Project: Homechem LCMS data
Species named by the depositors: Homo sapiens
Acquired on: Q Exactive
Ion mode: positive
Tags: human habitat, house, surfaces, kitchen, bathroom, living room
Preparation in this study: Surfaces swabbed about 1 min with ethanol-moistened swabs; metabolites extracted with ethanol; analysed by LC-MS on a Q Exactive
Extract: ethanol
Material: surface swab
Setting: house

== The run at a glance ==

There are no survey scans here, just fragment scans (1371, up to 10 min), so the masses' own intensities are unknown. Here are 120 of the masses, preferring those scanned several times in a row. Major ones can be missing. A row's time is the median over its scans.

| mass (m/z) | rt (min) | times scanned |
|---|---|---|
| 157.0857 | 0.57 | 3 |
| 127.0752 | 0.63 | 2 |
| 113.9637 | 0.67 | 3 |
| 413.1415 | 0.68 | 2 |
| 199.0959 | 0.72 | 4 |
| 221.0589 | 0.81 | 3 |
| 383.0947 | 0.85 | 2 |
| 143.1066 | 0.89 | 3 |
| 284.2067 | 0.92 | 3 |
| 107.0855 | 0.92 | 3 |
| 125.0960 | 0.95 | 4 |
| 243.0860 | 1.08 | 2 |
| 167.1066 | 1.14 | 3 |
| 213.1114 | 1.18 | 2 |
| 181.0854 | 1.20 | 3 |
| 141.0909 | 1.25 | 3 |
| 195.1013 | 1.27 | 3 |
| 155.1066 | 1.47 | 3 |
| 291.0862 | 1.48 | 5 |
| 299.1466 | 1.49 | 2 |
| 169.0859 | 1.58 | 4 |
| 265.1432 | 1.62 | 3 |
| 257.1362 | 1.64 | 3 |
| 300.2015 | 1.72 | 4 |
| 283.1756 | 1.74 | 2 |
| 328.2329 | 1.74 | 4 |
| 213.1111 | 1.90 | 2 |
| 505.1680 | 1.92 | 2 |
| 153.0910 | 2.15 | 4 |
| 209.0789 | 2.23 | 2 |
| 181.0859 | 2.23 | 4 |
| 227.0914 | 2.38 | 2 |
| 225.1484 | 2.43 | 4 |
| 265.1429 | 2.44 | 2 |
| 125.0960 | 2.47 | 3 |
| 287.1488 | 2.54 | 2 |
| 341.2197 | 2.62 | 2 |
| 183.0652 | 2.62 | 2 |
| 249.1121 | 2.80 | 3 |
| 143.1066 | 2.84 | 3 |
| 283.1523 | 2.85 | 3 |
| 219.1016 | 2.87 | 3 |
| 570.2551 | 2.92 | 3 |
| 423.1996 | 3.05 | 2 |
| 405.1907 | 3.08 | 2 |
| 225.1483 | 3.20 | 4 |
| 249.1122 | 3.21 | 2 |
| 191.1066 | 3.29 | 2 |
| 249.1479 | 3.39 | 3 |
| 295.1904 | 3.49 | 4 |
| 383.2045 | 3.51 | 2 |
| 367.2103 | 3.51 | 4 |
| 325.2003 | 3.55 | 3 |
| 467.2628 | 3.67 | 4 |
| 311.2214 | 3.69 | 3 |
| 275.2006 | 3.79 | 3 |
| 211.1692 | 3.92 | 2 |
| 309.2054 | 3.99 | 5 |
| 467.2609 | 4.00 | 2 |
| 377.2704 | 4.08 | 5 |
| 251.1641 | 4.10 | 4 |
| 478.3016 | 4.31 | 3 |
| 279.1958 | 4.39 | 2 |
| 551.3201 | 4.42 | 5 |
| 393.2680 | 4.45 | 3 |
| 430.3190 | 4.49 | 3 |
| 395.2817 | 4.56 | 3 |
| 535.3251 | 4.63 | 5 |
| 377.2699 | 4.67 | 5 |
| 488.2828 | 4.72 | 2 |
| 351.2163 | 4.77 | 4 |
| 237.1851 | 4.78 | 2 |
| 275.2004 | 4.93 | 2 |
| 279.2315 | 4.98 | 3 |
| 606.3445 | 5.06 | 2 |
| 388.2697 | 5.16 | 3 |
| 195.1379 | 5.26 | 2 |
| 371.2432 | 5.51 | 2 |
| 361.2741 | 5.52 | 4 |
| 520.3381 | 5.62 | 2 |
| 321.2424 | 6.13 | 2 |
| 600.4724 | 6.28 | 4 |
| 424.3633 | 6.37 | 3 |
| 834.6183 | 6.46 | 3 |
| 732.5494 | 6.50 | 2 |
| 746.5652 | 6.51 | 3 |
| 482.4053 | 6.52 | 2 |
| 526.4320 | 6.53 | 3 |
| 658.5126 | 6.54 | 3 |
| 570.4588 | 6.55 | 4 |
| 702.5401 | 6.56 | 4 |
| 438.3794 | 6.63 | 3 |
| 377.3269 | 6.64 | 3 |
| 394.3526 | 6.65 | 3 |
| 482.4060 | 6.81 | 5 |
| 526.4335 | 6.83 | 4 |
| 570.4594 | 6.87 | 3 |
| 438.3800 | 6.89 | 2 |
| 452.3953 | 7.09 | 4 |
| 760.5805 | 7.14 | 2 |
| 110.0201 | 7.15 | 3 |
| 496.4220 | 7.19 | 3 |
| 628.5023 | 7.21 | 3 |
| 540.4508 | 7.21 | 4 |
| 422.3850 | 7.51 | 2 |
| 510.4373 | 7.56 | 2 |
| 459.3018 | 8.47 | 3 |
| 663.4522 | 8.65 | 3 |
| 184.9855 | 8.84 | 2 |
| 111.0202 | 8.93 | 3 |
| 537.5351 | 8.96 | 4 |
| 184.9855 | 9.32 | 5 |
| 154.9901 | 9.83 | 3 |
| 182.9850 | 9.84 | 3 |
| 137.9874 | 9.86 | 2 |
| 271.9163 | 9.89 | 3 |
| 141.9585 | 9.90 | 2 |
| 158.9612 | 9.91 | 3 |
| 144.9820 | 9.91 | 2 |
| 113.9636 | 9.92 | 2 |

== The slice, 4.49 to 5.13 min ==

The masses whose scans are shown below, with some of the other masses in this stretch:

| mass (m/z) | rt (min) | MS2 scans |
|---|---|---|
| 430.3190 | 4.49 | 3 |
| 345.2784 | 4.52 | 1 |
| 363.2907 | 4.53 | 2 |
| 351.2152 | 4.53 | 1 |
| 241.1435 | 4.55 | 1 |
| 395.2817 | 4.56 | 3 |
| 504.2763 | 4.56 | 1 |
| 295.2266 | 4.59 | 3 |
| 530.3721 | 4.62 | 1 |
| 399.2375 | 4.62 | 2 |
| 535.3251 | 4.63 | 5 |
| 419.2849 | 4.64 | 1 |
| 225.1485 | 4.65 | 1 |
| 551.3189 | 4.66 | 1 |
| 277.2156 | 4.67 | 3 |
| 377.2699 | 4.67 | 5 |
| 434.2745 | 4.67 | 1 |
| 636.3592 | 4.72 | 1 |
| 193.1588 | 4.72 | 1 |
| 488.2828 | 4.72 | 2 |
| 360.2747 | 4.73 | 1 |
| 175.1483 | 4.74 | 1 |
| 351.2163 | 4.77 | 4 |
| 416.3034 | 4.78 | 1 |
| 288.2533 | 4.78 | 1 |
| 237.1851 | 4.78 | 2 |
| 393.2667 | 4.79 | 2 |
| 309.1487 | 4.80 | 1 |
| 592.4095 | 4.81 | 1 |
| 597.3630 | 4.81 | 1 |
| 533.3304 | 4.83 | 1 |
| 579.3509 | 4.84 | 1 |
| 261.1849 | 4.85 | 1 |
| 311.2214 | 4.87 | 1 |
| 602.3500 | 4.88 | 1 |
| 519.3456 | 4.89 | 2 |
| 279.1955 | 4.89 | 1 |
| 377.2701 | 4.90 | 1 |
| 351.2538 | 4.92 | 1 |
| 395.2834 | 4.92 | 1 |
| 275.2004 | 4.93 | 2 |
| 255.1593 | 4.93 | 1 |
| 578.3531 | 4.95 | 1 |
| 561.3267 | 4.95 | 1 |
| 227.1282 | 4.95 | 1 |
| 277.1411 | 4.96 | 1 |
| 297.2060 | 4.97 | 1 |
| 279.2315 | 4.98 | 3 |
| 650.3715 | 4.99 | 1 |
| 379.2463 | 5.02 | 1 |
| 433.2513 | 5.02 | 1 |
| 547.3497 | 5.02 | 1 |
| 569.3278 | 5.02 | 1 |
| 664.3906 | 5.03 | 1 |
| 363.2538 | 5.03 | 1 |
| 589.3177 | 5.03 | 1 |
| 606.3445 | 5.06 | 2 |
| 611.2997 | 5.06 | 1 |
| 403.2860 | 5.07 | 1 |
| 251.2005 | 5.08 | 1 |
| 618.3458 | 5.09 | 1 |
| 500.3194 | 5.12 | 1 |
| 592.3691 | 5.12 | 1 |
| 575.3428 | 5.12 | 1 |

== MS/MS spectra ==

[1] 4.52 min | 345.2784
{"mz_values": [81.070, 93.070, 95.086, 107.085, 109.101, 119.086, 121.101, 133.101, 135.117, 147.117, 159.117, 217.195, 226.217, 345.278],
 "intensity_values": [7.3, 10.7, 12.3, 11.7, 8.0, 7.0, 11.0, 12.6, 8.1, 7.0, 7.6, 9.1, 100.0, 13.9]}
The ion is C23H37O2+. Some main peaks are unassigned, so the spectrum may be mixed.

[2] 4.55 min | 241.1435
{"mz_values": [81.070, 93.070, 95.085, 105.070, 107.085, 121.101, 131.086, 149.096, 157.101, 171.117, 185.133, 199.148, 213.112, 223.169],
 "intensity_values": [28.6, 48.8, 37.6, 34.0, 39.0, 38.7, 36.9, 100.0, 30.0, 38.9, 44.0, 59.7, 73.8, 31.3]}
Best ion formula, uncertain: C13H21O4+.
Peak formulas, by exact mass: 213.112 = C11H17O4+; 157.101 = C12H13+; 149.096 = C10H13O+; 131.086 = C10H11+; 121.101 = C9H13+; 107.085 = C8H11+; 105.070 = C8H9+; 95.085 = C7H11+; 93.070 = C7H9+; 81.070 = C6H9+

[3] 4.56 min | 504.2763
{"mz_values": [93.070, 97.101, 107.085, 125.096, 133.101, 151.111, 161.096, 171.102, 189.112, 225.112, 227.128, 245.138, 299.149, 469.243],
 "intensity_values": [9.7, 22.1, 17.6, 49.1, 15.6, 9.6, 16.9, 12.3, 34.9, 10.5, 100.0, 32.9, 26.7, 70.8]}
Fragments with one fitting formula: 171.102 C9H15O3+, 151.111 C10H15O+, 133.101 C10H13+, 125.096 C8H13O+, 107.085 C8H11+, 97.101 C7H13+, 93.070 C7H9+. Formula: undetermined. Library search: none.

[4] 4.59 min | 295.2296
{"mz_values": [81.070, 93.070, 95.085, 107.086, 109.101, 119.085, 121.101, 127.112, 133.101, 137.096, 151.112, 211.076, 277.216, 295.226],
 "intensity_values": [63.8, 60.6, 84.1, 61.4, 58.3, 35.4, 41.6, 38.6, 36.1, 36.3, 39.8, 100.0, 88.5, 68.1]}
Fragments with one fitting formula: 95.085 C7H11+, 93.070 C7H9+, 81.070 C6H9+. Formula: undetermined. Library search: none.

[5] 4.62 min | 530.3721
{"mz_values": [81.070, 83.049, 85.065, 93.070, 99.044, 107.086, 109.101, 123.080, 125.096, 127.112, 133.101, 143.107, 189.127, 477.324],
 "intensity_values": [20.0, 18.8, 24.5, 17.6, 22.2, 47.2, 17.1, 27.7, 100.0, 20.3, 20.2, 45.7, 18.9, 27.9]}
Fragments with one fitting formula: 143.107 C8H15O2+, 133.101 C10H13+, 127.112 C8H15O+, 125.096 C8H13O+, 123.080 C8H11O+, 109.101 C8H13+, 107.086 C8H11+, 99.044 C5H7O2+, 93.070 C7H9+, 85.065 C5H9O+, 83.049 C5H7O+, 81.070 C6H9+. Formula: undetermined. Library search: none.

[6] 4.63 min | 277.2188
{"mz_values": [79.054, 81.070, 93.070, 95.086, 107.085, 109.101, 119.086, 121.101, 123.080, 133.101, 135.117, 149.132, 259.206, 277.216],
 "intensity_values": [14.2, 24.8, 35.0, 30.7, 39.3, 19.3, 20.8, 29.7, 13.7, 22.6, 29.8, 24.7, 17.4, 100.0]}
Best ion formula, uncertain: C18H29O2+.
Peak formulas, by exact mass: 277.216 = C18H29O2+ precursor; 259.206 = C18H27O+; 149.132 = C11H17+; 135.117 = C10H15+; 133.101 = C10H13+; 123.080 = C8H11O+; 121.101 = C9H13+; 119.086 = C9H11+; 109.101 = C8H13+; 107.085 = C8H11+; 95.086 = C7H11+; 93.070 = C7H9+; 81.070 = C6H9+; 79.054 = C6H7+

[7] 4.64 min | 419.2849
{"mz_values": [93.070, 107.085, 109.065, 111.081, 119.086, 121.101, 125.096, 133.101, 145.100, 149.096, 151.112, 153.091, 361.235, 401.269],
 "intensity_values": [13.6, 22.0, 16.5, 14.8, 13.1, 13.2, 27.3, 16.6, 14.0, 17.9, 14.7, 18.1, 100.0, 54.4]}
Fragments with one fitting formula: 151.112 C10H15O+, 149.096 C10H13O+, 133.101 C10H13+, 125.096 C8H13O+, 121.101 C9H13+, 119.086 C9H11+, 111.081 C7H11O+, 109.065 C7H9O+, 107.085 C8H11+, 93.070 C7H9+. Formula: undetermined. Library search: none.

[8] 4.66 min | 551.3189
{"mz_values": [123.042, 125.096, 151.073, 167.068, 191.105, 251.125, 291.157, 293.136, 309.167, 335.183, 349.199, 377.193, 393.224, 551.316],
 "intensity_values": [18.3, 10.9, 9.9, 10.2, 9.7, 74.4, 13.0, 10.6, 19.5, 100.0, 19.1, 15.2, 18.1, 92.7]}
Best ion formula, uncertain: C28H48NaO9+.
Peak formulas, by exact mass: 551.316 = C28H48NaO9+ precursor; 393.224 = C20H34NaO6+; 377.193 = C19H30NaO6+; 349.199 = C18H30NaO5+; 335.183 = C17H28NaO5+; 309.167 = C15H26NaO5+; 293.136 = C14H22NaO5+; 291.157 = C15H24NaO4+; 251.125 = C12H20NaO4+; 191.105 = C10H16NaO2+; 167.068 = C7H12NaO3+; 151.073 = C7H12NaO2+; 125.096 = C8H13O+; 123.042 = C5H8NaO2+

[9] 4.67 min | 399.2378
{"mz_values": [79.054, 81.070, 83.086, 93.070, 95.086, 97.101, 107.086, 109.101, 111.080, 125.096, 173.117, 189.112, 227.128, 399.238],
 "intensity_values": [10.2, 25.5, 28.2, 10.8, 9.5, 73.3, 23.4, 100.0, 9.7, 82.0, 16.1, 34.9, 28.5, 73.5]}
Ion C21H35O7+, likely [M+H]+ of C21H34O7; structure open.
Peak formulas, by exact mass: 399.238 = C21H35O7+ precursor; 227.128 = C12H19O4+; 189.112 = C9H17O4+; 173.117 = C9H17O3+; 125.096 = C8H13O+; 111.080 = C7H11O+; 109.101 = C8H13+; 107.086 = C8H11+; 97.101 = C7H13+; 95.086 = C7H11+; 93.070 = C7H9+; 83.086 = C6H11+; 81.070 = C6H9+; 79.054 = C6H7+

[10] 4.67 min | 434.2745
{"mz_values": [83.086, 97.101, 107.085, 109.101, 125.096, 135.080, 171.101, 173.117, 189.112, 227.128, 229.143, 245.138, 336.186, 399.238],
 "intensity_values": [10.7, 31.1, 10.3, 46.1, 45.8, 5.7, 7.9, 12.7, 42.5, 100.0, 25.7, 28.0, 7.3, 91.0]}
Ion C21H40NO8+, likely [M+NH4]+ of C21H36O8; structure open.
Peak formulas, by exact mass: 399.238 = C21H35O7+; 245.138 = C12H21O5+; 229.143 = C12H21O4+; 227.128 = C12H19O4+; 189.112 = C9H17O4+; 173.117 = C9H17O3+; 171.101 = C9H15O3+; 135.080 = C9H11O+; 125.096 = C8H13O+; 109.101 = C8H13+; 107.085 = C8H11+; 97.101 = C7H13+; 83.086 = C6H11+

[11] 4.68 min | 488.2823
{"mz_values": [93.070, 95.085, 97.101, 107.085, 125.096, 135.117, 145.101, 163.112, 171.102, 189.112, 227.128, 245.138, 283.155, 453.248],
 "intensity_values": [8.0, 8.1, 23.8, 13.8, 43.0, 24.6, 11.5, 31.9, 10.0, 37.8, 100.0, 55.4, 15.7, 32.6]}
Fragments with one fitting formula: 171.102 C9H15O3+, 163.112 C11H15O+, 145.101 C11H13+, 135.117 C10H15+, 125.096 C8H13O+, 107.085 C8H11+, 97.101 C7H13+, 95.085 C7H11+, 93.070 C7H9+. Formula: undetermined. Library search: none.

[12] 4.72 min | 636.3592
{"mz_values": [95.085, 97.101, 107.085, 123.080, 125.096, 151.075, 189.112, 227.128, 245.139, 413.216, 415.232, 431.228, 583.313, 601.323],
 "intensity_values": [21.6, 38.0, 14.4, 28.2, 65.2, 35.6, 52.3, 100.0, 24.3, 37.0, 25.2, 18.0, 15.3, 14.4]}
Best ion formula, uncertain: C30H54NO13+.
Peak formulas, by exact mass: 601.323 = C30H49O12+; 431.228 = C21H35O9+; 415.232 = C21H35O8+; 413.216 = C21H33O8+; 227.128 = C12H19O4+; 189.112 = C9H17O4+; 151.075 = C9H11O2+; 125.096 = C8H13O+; 123.080 = C8H11O+; 107.085 = C8H11+; 97.101 = C7H13+; 95.085 = C7H11+

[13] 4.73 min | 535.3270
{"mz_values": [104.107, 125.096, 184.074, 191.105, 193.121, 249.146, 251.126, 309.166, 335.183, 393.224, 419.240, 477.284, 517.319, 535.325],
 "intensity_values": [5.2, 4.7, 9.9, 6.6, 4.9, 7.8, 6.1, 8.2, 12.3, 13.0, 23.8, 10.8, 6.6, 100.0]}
Fragments with one fitting formula: 125.096 C8H13O+, 104.107 C5H14NO+. Formula: undetermined. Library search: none.

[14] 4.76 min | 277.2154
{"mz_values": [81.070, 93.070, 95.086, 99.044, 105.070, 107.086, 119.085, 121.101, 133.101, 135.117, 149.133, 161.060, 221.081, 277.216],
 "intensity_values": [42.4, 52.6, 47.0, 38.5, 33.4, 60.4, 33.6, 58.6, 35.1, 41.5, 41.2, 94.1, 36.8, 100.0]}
The ion is C18H29O2+.
Peak formulas, by exact mass: 277.216 = C18H29O2+ precursor; 149.133 = C11H17+; 135.117 = C10H15+; 133.101 = C10H13+; 121.101 = C9H13+; 119.085 = C9H11+; 107.086 = C8H11+; 105.070 = C8H9+; 99.044 = C5H7O2+; 95.086 = C7H11+; 93.070 = C7H9+; 81.070 = C6H9+

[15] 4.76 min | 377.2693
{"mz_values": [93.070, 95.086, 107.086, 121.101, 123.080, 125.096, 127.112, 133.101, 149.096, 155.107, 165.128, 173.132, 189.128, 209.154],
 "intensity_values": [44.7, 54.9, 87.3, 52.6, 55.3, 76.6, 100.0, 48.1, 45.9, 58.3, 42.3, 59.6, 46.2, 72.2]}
Best ion formula, uncertain: C23H37O4+. A better scan would help confirm this.
Peak formulas, by exact mass: 209.154 = C13H21O2+; 189.128 = C13H17O+; 173.132 = C13H17+; 165.128 = C11H17O+; 155.107 = C9H15O2+; 149.096 = C10H13O+; 133.101 = C10H13+; 127.112 = C8H15O+; 125.096 = C8H13O+; 123.080 = C8H11O+; 121.101 = C9H13+; 107.086 = C8H11+; 95.086 = C7H11+; 93.070 = C7H9+

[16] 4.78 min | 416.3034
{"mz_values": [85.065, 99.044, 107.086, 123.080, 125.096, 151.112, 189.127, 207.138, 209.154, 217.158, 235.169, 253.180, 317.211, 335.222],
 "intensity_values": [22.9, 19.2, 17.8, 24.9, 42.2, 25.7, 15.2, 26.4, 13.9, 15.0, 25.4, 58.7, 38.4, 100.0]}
Fragments with one fitting formula: 151.112 C10H15O+, 125.096 C8H13O+, 123.080 C8H11O+, 107.086 C8H11+, 99.044 C5H7O2+, 85.065 C5H9O+. Formula: undetermined. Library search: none.

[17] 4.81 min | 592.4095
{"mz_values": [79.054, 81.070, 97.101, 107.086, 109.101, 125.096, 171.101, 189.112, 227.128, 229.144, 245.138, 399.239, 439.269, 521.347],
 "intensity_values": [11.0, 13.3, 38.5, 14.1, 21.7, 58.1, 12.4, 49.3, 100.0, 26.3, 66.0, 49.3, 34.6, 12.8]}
Fragments with one fitting formula: 171.101 C9H15O3+, 125.096 C8H13O+, 109.101 C8H13+, 107.086 C8H11+, 97.101 C7H13+, 81.070 C6H9+, 79.054 C6H7+. Formula: undetermined. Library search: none.

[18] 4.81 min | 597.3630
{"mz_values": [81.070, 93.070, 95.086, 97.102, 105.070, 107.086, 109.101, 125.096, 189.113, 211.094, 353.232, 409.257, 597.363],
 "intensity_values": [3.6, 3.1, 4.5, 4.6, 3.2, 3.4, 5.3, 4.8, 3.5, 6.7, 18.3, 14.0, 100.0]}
Ion C30H54NaO10+, likely [M+Na]+ of C30H54O10; structure open.
Peak formulas, by exact mass: 597.363 = C30H54NaO10+ precursor; 353.232 = C20H33O5+; 211.094 = C9H16NaO4+; 189.113 = C9H17O4+; 125.096 = C8H13O+; 109.101 = C8H13+; 107.086 = C8H11+; 105.070 = C8H9+; 97.102 = C7H13+; 95.086 = C7H11+; 93.070 = C7H9+; 81.070 = C6H9+

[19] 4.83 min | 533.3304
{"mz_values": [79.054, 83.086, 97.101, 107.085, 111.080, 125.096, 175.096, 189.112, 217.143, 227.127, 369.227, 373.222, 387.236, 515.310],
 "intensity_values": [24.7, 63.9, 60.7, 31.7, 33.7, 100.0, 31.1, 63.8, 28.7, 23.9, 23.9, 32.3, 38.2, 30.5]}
Best ion formula, uncertain: C27H49O10+.
Peak formulas, by exact mass: 373.222 = C19H33O7+; 369.227 = C20H33O6+; 227.127 = C12H19O4+; 217.143 = C11H21O4+; 189.112 = C9H17O4+; 175.096 = C8H15O4+; 125.096 = C8H13O+; 111.080 = C7H11O+; 107.085 = C8H11+; 97.101 = C7H13+; 83.086 = C6H11+; 79.054 = C6H7+

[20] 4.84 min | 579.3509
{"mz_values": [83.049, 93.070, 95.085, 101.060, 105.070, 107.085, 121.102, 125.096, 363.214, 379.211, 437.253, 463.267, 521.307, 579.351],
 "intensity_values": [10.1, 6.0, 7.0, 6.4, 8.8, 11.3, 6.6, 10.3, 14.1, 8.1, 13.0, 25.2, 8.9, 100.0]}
Best ion formula, uncertain: C30H52NaO9+. Another ion of the same compound would help confirm this.
Peak formulas, by exact mass: 579.351 = C30H52NaO9+ precursor; 521.307 = C27H46NaO8+; 463.267 = C24H40NaO7+; 437.253 = C24H37O7+; 379.211 = C21H31O6+; 363.214 = C19H32NaO5+; 125.096 = C8H13O+; 121.102 = C9H13+; 107.085 = C8H11+; 105.070 = C8H9+; 101.060 = C5H9O2+; 95.085 = C7H11+; 93.070 = C7H9+; 83.049 = C5H7O+

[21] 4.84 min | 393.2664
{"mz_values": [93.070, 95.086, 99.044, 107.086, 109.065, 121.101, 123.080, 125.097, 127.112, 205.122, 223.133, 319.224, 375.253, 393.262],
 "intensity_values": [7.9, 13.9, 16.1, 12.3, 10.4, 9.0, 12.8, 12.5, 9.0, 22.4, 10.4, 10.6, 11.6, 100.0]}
Best ion formula, uncertain: C23H37O5+.
Peak formulas, by exact mass: 393.262 = C23H37O5+ precursor; 375.253 = C23H35O4+; 223.133 = C13H19O3+; 205.122 = C13H17O2+; 127.112 = C8H15O+; 125.097 = C8H13O+; 123.080 = C8H11O+; 121.101 = C9H13+; 109.065 = C7H9O+; 107.086 = C8H11+; 99.044 = C5H7O2+; 95.086 = C7H11+; 93.070 = C7H9+

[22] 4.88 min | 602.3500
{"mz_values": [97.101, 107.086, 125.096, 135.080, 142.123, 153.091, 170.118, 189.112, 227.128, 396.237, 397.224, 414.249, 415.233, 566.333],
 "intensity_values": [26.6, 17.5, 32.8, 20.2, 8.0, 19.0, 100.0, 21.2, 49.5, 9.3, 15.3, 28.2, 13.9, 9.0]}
Best ion formula, uncertain: C30H52NO11+.
Peak formulas, by exact mass: 566.333 = C30H48NO9+; 415.233 = C21H35O8+; 414.249 = C21H36NO7+; 396.237 = C21H34NO6+; 227.128 = C12H19O4+; 189.112 = C9H17O4+; 170.118 = C9H16NO2+; 153.091 = C9H13O2+; 142.123 = C8H16NO+; 135.080 = C9H11O+; 125.096 = C8H13O+; 107.086 = C8H11+; 97.101 = C7H13+

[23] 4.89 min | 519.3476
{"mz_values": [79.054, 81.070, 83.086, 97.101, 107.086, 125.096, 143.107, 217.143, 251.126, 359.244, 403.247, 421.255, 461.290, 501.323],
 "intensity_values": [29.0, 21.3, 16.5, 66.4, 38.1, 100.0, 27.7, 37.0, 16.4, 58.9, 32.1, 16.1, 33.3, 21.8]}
Fragments with one fitting formula: 143.107 C8H15O2+, 125.096 C8H13O+, 107.086 C8H11+, 97.101 C7H13+, 83.086 C6H11+, 81.070 C6H9+, 79.054 C6H7+. Formula: undetermined. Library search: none.

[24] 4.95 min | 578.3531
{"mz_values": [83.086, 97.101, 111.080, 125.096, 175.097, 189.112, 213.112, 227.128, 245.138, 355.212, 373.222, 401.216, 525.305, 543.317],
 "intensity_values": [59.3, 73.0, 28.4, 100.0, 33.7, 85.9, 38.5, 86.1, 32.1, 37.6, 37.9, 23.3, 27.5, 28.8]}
Best ion formula, uncertain: C28H52NO11+.
Peak formulas, by exact mass: 543.317 = C28H47O10+; 525.305 = C28H45O9+; 401.216 = C20H33O8+; 373.222 = C19H33O7+; 355.212 = C19H31O6+; 245.138 = C12H21O5+; 227.128 = C12H19O4+; 213.112 = C11H17O4+; 189.112 = C9H17O4+; 175.097 = C8H15O4+; 125.096 = C8H13O+; 111.080 = C7H11O+; 97.101 = C7H13+; 83.086 = C6H11+

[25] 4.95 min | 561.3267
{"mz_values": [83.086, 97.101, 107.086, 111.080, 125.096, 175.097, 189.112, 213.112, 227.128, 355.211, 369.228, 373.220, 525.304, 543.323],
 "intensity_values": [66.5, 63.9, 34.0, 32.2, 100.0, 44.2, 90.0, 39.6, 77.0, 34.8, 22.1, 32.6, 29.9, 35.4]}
Best ion formula, uncertain: C28H49O11+.
Peak formulas, by exact mass: 525.304 = C28H45O9+; 369.228 = C20H33O6+; 355.211 = C19H31O6+; 227.128 = C12H19O4+; 213.112 = C11H17O4+; 189.112 = C9H17O4+; 175.097 = C8H15O4+; 125.096 = C8H13O+; 111.080 = C7H11O+; 107.086 = C8H11+; 97.101 = C7H13+; 83.086 = C6H11+

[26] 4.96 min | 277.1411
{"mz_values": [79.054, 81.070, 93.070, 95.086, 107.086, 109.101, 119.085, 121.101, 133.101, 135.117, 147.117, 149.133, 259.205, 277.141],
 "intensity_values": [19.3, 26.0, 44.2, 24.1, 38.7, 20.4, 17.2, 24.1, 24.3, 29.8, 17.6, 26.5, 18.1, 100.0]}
Ion C14H22NaO4+, likely [M+Na]+ of C14H22O4; structure open. A better scan would help confirm this.
Peak formulas, by exact mass: 277.141 = C14H22NaO4+ precursor; 149.133 = C11H17+; 147.117 = C11H15+; 135.117 = C10H15+; 133.101 = C10H13+; 121.101 = C9H13+; 119.085 = C9H11+; 109.101 = C8H13+; 107.086 = C8H11+; 95.086 = C7H11+; 93.070 = C7H9+; 81.070 = C6H9+; 79.054 = C6H7+

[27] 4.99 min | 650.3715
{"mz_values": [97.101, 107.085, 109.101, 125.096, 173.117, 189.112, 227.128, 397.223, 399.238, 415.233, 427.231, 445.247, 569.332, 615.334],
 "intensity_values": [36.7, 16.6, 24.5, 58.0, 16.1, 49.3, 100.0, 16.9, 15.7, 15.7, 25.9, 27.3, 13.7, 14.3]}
Best ion formula, uncertain: C31H56NO13+.
Peak formulas, by exact mass: 569.332 = C30H49O10+; 415.233 = C21H35O8+; 399.238 = C21H35O7+; 397.223 = C21H33O7+; 227.128 = C12H19O4+; 189.112 = C9H17O4+; 173.117 = C9H17O3+; 125.096 = C8H13O+; 109.101 = C8H13+; 107.085 = C8H11+; 97.101 = C7H13+

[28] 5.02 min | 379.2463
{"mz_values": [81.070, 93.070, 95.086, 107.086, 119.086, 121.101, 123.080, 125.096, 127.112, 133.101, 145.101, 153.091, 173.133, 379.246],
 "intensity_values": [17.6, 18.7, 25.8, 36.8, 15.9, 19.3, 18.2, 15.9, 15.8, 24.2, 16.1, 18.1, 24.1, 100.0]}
Best ion formula, uncertain: C22H35O5+.
Peak formulas, by exact mass: 379.246 = C22H35O5+ precursor; 173.133 = C13H17+; 153.091 = C9H13O2+; 145.101 = C11H13+; 133.101 = C10H13+; 127.112 = C8H15O+; 125.096 = C8H13O+; 123.080 = C8H11O+; 121.101 = C9H13+; 119.086 = C9H11+; 107.086 = C8H11+; 95.086 = C7H11+; 93.070 = C7H9+; 81.070 = C6H9+

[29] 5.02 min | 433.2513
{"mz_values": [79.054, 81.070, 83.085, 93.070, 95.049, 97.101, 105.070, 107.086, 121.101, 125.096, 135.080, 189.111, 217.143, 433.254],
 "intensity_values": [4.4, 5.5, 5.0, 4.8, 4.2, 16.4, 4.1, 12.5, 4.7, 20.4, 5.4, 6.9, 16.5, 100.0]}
Fragments with one fitting formula: 135.080 C9H11O+, 125.096 C8H13O+, 121.101 C9H13+, 107.086 C8H11+, 105.070 C8H9+, 97.101 C7H13+, 95.049 C6H7O+, 93.070 C7H9+, 83.085 C6H11+, 81.070 C6H9+, 79.054 C6H7+. Formula: undetermined. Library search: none.

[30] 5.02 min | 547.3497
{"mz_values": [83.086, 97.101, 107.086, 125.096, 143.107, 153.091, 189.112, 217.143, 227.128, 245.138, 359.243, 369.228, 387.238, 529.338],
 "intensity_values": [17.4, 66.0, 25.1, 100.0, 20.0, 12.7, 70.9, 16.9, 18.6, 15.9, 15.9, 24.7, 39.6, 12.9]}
Ion C28H51O10+, likely [M+H]+ of C28H50O10; structure open.
Peak formulas, by exact mass: 529.338 = C28H49O9+; 387.238 = C20H35O7+; 369.228 = C20H33O6+; 359.243 = C19H35O6+; 245.138 = C12H21O5+; 227.128 = C12H19O4+; 217.143 = C11H21O4+; 189.112 = C9H17O4+; 153.091 = C9H13O2+; 143.107 = C8H15O2+; 125.096 = C8H13O+; 107.086 = C8H11+; 97.101 = C7H13+; 83.086 = C6H11+

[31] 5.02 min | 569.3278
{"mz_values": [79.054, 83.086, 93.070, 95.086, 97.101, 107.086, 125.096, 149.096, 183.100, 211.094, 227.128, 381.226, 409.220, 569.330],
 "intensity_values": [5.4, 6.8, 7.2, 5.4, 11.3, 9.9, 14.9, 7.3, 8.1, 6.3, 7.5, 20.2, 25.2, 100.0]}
Best ion formula, uncertain: C28H50NaO10+.
Peak formulas, by exact mass: 569.330 = C28H50NaO10+ precursor; 409.220 = C20H34NaO7+; 381.226 = C21H33O6+; 227.128 = C12H19O4+; 211.094 = C9H16NaO4+; 183.100 = C8H16NaO3+; 149.096 = C10H13O+; 125.096 = C8H13O+; 107.086 = C8H11+; 97.101 = C7H13+; 95.086 = C7H11+; 93.070 = C7H9+; 83.086 = C6H11+; 79.054 = C6H7+

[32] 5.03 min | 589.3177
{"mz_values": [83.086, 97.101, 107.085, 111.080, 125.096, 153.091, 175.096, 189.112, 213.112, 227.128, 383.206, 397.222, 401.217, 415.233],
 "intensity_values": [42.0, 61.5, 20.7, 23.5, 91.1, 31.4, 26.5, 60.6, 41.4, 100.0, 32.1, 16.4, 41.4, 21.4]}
Fragments with one fitting formula: 153.091 C9H13O2+, 125.096 C8H13O+, 111.080 C7H11O+, 107.085 C8H11+, 97.101 C7H13+, 83.086 C6H11+. Formula: undetermined. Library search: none.

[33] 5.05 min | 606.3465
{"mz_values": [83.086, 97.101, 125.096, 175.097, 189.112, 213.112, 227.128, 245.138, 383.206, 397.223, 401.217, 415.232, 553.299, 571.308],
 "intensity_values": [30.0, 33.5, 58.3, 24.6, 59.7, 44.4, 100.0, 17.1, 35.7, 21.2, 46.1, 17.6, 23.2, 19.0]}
Best ion formula, uncertain: C29H52NO12+.
Peak formulas, by exact mass: 553.299 = C29H45O10+; 415.232 = C21H35O8+; 401.217 = C20H33O8+; 397.223 = C21H33O7+; 383.206 = C20H31O7+; 245.138 = C12H21O5+; 227.128 = C12H19O4+; 213.112 = C11H17O4+; 189.112 = C9H17O4+; 175.097 = C8H15O4+; 125.096 = C8H13O+; 97.101 = C7H13+; 83.086 = C6H11+

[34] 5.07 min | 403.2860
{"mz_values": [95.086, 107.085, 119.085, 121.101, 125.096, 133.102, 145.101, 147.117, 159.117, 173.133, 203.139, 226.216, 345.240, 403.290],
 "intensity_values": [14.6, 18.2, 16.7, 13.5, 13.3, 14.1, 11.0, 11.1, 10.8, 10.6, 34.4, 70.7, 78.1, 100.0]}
Fragments with one fitting formula: 173.133 C13H17+, 159.117 C12H15+, 147.117 C11H15+, 145.101 C11H13+, 133.102 C10H13+, 125.096 C8H13O+, 121.101 C9H13+, 119.085 C9H11+, 107.085 C8H11+, 95.086 C7H11+. Formula: undetermined. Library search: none.

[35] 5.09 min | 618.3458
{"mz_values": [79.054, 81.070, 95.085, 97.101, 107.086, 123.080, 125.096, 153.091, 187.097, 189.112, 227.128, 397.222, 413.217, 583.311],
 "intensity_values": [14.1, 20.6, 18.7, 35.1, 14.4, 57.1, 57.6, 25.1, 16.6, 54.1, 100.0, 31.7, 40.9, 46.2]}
Fragments with one fitting formula: 153.091 C9H13O2+, 125.096 C8H13O+, 123.080 C8H11O+, 107.086 C8H11+, 97.101 C7H13+, 95.085 C7H11+, 81.070 C6H9+, 79.054 C6H7+. Formula: undetermined. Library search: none.

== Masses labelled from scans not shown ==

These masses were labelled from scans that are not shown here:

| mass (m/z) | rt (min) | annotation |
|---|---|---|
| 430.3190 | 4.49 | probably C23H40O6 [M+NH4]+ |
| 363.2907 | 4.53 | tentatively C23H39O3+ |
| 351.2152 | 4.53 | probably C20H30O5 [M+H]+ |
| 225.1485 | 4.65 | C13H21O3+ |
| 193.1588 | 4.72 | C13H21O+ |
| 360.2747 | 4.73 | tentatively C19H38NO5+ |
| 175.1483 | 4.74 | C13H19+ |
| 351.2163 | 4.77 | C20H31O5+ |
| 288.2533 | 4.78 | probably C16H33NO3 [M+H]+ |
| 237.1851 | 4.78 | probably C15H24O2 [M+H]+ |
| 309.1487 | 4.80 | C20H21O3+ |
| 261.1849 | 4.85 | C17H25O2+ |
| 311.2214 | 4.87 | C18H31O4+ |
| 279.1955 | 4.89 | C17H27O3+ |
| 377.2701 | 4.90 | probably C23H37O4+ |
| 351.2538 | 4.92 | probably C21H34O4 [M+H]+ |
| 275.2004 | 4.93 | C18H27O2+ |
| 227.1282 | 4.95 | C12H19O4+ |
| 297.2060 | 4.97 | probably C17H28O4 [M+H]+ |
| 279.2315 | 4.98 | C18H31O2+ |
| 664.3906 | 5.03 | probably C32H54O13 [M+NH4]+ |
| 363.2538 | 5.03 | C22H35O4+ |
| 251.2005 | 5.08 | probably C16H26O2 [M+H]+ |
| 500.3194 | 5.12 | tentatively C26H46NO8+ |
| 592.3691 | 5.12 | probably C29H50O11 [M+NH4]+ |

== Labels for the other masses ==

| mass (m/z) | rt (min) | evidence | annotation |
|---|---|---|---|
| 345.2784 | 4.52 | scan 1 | probably C23H37O2+ (the spectrum may be mixed) |
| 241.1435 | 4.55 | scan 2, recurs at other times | tentatively C13H21O4+ (perhaps background, or a peak's tail) |
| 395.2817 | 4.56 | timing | probably [M+H-H2O]+ of the molecule that gives 430.3190 (C23H40O6) |
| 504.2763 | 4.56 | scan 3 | no label |
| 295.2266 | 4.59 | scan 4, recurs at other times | no label (perhaps background, or a peak's tail) |
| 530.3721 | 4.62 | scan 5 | no label |
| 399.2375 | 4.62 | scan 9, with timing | probably [M+H-H2O]+ of the molecule that gives 434.2745 (C21H36O8) |
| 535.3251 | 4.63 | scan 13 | no label |
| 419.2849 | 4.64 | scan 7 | no label |
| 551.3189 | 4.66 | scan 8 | tentatively C28H48NaO9+ |
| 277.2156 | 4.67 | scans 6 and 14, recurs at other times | tentatively C18H29O2+ (perhaps background, or a peak's tail) |
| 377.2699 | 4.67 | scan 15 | tentatively C23H37O4+ |
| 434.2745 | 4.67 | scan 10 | probably C21H36O8 [M+NH4]+ |
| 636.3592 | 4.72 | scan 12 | tentatively C30H54NO13+ |
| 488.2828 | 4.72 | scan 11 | no label |
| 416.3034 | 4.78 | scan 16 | no label |
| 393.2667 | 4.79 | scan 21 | tentatively C23H37O5+ |
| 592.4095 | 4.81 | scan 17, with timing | probably [M+NH4]+ of the molecule that gives 597.3630 (C30H54O10) |
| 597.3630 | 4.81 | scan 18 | probably C30H54O10 [M+Na]+ |
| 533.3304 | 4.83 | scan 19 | tentatively C27H49O10+ |
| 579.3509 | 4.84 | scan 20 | tentatively C30H52NaO9+ |
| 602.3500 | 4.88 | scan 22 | tentatively C30H52NO11+ |
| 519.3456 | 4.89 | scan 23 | no label |
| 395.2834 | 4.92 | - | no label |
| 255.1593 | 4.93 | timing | probably [M+H]+ of the molecule that gives 277.1411 (C14H22O4) |
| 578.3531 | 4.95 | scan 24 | tentatively C28H52NO11+ |
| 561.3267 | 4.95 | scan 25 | tentatively C28H49O11+ |
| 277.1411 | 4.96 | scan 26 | probably C14H22O4 [M+Na]+ |
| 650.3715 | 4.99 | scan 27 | tentatively C31H56NO13+ |
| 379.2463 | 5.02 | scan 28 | tentatively C22H35O5+ |
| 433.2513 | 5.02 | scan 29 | no label |
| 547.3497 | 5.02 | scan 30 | probably C28H50O10 [M+H]+ |
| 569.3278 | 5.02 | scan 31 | tentatively C28H50NaO10+ |
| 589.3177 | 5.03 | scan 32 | no label |
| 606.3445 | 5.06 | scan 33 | tentatively C29H52NO12+ |
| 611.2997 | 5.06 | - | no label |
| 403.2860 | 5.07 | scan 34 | no label |
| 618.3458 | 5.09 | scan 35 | no label |
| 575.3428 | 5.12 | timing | probably [M+H]+ of the molecule that gives 592.3691 (C29H50O11) |

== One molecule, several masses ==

- At 4.49 min, 2 masses probably come from one molecule, C23H40O6: 430.3190 [M+NH4]+ and 395.2817 [M+H-H2O]+.
- At 4.67 min, 2 masses probably come from one molecule, C21H36O8: 434.2745 [M+NH4]+ and 399.2375 [M+H-H2O]+.
- At 4.81 min, 2 masses probably come from one molecule, C30H54O10: 597.3630 [M+Na]+ and 592.4095 [M+NH4]+.
- At 4.96 min, 2 masses probably come from one molecule, C14H22O4: 277.1411 [M+Na]+ and 255.1593 [M+H]+.
- At 5.12 min, 2 masses probably come from one molecule, C29H50O11: 592.3691 [M+NH4]+ and 575.3428 [M+H]+.